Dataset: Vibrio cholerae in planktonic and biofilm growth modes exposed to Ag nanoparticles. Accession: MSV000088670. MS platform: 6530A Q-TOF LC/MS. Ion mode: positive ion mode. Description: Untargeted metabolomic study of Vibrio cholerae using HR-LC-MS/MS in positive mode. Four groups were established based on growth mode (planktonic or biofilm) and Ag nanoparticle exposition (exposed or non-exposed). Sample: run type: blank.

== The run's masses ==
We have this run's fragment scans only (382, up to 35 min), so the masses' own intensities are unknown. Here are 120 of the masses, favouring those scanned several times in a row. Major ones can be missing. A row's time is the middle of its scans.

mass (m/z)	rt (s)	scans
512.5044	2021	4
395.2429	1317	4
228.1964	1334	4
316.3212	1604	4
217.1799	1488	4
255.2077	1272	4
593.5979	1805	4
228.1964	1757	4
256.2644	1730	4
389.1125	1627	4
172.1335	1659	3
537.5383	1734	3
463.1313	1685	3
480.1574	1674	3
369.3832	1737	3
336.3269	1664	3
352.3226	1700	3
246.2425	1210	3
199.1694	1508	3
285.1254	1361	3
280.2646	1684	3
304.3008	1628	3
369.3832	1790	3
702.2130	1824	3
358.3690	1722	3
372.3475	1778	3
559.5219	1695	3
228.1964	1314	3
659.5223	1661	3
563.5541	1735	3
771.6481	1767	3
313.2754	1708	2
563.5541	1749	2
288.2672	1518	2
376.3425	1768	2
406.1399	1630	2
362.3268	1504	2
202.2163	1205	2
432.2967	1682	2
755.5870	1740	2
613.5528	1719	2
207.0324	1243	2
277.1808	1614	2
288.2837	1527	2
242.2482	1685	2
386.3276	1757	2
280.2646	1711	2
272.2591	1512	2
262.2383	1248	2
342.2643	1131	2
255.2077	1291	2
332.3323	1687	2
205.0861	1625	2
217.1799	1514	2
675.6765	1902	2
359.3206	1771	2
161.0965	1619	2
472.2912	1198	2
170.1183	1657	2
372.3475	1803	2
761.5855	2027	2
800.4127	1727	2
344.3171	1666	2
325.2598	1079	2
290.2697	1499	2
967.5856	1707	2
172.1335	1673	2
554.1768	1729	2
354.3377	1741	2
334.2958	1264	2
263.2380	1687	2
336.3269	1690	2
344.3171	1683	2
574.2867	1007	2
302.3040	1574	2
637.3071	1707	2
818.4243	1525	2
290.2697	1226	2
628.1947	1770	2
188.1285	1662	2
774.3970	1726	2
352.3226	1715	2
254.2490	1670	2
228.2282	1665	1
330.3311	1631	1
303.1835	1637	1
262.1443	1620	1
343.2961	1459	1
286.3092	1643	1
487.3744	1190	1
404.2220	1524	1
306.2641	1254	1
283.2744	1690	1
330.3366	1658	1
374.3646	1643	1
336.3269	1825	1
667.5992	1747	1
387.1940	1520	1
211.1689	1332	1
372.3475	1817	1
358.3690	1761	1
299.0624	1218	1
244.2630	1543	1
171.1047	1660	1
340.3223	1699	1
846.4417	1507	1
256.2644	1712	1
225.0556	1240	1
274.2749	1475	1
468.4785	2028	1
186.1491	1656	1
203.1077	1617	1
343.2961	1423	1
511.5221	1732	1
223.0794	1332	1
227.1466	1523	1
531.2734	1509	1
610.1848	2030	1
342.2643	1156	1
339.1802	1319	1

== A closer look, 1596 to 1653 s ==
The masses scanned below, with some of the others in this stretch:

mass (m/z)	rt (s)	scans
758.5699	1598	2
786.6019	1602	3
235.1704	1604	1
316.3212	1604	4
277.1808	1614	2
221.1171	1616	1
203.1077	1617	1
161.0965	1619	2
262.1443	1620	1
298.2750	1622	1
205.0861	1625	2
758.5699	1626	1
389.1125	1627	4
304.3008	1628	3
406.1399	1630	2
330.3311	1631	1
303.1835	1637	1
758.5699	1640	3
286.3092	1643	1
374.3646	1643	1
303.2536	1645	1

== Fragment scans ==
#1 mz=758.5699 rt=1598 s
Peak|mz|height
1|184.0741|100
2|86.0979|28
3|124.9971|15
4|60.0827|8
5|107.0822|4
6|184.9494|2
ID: Level 3: PC 34:2 | C42H80NO8P | [M+H]+. Sum composition; the individual chains are not resolved.

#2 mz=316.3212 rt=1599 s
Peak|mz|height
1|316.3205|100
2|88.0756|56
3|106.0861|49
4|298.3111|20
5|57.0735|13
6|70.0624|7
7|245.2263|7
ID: The ion is C19H42NO2+. Confidence 1.00.
Peak formulas, by exact mass: 298.3111 C19H40NO+ (loss of H2O) | 316.3205 C19H42NO2+ (precursor)

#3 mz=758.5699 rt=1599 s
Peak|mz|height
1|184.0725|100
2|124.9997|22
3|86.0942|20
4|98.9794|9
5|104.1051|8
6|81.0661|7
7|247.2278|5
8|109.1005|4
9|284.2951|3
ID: Lipid: PC 34:2 (C42H80NO8P, [M+H]+).
Peak formulas, by exact mass: 124.9997 C2H6O4P+ | 184.0725 C5H15NO4P+ | 247.2278 C14H31O3+

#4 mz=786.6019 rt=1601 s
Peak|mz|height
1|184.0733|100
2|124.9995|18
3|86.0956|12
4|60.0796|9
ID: phosphatidylcholine; PC 36:2; C44H84NO8P; [M+H]+.
Peak formulas, by exact mass: 60.0796 C3H10N+ | 86.0956 C5H12N+ | 124.9995 C2H6O4P+ | 184.0733 C5H15NO4P+

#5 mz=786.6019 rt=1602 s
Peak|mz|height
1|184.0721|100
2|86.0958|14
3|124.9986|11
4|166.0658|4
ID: PC 36:2, C44H84NO8P, [M+H]+; phosphatidylcholine by its class-specific fragments.
Peak formulas, by exact mass: 86.0958 C5H12N+ | 124.9986 C2H6O4P+ | 166.0658 C12H8N+ | 184.0721 C5H15NO4P+

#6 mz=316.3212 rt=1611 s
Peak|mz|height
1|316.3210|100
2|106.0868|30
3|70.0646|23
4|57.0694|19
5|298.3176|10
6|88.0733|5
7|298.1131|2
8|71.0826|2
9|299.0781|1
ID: The ion is C19H42NO2+. Confidence 1.00.
Peak formulas, by exact mass: 57.0694 C4H9+ | 316.3210 C19H42NO2+ (precursor)

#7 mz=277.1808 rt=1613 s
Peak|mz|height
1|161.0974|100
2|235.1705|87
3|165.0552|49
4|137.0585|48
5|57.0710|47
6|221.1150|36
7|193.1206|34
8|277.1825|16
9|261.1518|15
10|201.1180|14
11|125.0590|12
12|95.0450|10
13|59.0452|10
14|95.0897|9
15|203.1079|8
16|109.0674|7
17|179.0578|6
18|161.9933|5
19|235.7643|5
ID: The ion is C17H25O3+. Confidence 0.97.
Peak formulas, by exact mass: 125.0590 C7H9O2+ | 137.0585 C8H9O2+ | 165.0552 C9H9O3+ | 193.1206 C12H17O2+ (loss of C5H8O) | 221.1150 C13H17O3+ (loss of C4H8) | 235.1705 C15H23O2+ (loss of C2H2O) | 277.1825 C17H25O3+ (precursor)

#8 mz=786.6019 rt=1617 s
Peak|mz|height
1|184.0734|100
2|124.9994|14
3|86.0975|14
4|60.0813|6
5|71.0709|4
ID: [M+H]+ of PC 36:2, C44H84NO8P (rule-based lipid annotation).
Peak formulas, by exact mass: 60.0813 C3H10N+ | 124.9994 C2H6O4P+ | 184.0734 C5H15NO4P+

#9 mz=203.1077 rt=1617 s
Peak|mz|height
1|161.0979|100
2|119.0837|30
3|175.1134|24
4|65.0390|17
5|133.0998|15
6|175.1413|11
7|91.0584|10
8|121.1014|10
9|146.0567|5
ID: The ion is C13H15O2+. This scan alone may not settle the call. Some main peaks are unassigned, so the spectrum may be mixed.

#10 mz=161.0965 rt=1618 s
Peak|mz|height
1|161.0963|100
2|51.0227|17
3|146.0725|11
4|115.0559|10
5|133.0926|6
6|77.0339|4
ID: Likely formula C11H12O ([M+H]+, ion C11H13O+). Confidence 0.73.
Structure candidates for C11H12O [M+H]+, most likely first: 2,3,5-trimethyl-1-benzofuran, Cc1ccc2oc(C)c(C)c2c1: 0.09 | 3,4,6-trimethyl-1-benzofuran, Cc1cc(C)c2c(C)coc2c1: 0.08 | Cc1cc2c(c(O)c1C)C=CC2 (in silico): 0.07 | not listed: 0.76
Peak formulas, by exact mass: 51.0227 C4H3+ | 146.0725 C10H10O+• | 161.0963 C11H13O+ (precursor)

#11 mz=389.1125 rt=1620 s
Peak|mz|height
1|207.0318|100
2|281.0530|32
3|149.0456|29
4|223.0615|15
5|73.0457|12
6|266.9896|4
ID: Likely siloxane background ion. Confidence 0.95.

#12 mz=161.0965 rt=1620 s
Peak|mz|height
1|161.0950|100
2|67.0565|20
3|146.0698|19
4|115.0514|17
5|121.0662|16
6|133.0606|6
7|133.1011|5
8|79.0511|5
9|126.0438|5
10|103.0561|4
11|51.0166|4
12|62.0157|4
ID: Ion formula probably C11H13O+.

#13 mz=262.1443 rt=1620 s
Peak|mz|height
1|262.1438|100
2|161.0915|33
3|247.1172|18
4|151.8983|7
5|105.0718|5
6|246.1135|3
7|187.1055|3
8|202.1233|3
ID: Ion formula probably C15H20NO3+. Another ion of the same compound would help confirm this.

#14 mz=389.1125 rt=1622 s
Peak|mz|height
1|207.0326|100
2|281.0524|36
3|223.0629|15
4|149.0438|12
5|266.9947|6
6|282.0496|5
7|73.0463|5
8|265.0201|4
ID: Likely siloxane background ion. Confidence 0.95.

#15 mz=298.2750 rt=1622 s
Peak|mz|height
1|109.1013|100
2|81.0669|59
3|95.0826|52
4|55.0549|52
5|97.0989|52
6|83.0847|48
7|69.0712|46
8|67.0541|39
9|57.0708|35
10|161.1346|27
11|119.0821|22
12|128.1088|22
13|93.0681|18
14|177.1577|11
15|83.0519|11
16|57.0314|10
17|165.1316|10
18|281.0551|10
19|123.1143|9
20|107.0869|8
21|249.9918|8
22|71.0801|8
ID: Ion formula probably C18H36NO2+. The call may need more than this one scan.

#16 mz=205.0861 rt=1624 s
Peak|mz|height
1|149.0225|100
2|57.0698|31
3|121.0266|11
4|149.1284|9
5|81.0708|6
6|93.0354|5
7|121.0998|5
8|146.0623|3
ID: [M+H-H2O]+ of C12H14O4; best candidate, uncertain: Monobutyl phthalate, CCCCOC(=O)c1ccccc1C(=O)O. Confidence 0.55. Likely class: Benzene and substituted derivatives.
Structure candidates for C12H14O4 [M+H-H2O]+, most likely first: Monobutyl phthalate, CCCCOC(=O)c1ccccc1C(=O)O: 0.55 | not listed: 0.45
Peak formulas, by exact mass: 57.0698 C4H9+ | 81.0708 C6H9+ | 121.0998 C9H13+ (loss of C3O3) | 149.0225 C8H5O3+ (loss of C4H8)

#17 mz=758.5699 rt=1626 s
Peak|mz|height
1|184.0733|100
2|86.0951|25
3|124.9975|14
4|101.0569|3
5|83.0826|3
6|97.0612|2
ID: Lipid: PC 34:2 (C42H80NO8P, [M+H]+).
Peak formulas, by exact mass: 86.0951 C5H12N+ | 184.0733 C5H15NO4P+

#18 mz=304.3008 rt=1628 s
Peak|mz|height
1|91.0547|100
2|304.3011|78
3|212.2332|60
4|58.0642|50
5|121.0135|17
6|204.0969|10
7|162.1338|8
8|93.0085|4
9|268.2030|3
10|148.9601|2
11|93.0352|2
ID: Ion formula probably C21H38N+. This scan alone may not settle the call. Confidence 0.70.
Peak formulas, by exact mass: 58.0642 C3H8N+ | 91.0547 C7H7+ | 304.3011 C21H38N+ (precursor)

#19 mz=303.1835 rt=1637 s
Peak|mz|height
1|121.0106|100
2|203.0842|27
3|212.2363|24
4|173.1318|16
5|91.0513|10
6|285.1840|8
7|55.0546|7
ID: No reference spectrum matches. No confident formula. Low-mass fragments fit 173.1318 C13H17+, 55.0546 C4H7+.

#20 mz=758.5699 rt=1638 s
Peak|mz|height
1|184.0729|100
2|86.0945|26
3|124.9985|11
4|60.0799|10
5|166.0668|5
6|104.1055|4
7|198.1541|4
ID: PC 34:2, C42H80NO8P, [M+H]+; phosphatidylcholine by its class-specific fragments.
Peak formulas, by exact mass: 60.0799 C3H10N+ | 124.9985 C2H6O4P+ | 184.0729 C5H15NO4P+

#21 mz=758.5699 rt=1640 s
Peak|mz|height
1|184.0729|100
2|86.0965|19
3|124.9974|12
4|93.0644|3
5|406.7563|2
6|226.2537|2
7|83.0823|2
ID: phosphatidylcholine; PC 34:2; C42H80NO8P; [M+H]+. Sum composition; the individual chains are not resolved.
Peak formulas, by exact mass: 86.0965 C5H12N+ | 184.0729 C5H15NO4P+

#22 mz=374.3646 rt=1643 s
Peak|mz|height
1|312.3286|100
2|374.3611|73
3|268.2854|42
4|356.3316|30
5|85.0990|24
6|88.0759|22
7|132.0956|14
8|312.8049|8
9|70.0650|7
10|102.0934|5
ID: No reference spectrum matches. No confident formula. Low-mass fragments fit 88.0759 C4H10NO+, 70.0650 C4H8N+.

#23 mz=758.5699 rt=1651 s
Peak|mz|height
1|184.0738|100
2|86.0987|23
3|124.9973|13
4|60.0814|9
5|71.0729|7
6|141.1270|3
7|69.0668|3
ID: PC 34:2, C42H80NO8P, [M+H]+; phosphatidylcholine by its class-specific fragments.
Peak formulas, by exact mass: 60.0814 C3H10N+ | 184.0738 C5H15NO4P+

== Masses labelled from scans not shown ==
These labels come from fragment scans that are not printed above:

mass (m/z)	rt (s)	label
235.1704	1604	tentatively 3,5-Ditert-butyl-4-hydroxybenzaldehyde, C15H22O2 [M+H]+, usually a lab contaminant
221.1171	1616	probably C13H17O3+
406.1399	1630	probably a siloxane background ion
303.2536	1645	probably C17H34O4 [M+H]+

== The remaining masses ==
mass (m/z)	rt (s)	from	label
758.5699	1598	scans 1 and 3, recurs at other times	PC 34:2, C42H80NO8P [M+H]+ (perhaps background, or a peak's tail)
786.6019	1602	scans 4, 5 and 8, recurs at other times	PC 36:2, C44H84NO8P [M+H]+ (perhaps background, or a peak's tail)
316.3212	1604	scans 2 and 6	C19H42NO2+
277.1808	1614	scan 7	C17H25O3+
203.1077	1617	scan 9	probably C13H15O2+ (the spectrum may be mixed)
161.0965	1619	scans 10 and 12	probably C11H12O [M+H]+
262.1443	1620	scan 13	tentatively C15H20NO3+
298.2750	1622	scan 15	tentatively C18H36NO2+
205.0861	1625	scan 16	tentatively Monobutyl phthalate, C12H14O4 [M+H-H2O]+, usually a lab contaminant
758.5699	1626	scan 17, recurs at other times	PC 34:2, C42H80NO8P [M+H]+ (perhaps background, or a peak's tail)
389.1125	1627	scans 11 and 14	probably a siloxane background ion
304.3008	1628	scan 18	tentatively C21H38N+
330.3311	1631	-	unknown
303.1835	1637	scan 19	unknown
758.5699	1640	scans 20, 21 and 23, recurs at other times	PC 34:2, C42H80NO8P [M+H]+ (perhaps background, or a peak's tail)
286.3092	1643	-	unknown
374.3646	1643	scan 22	unknown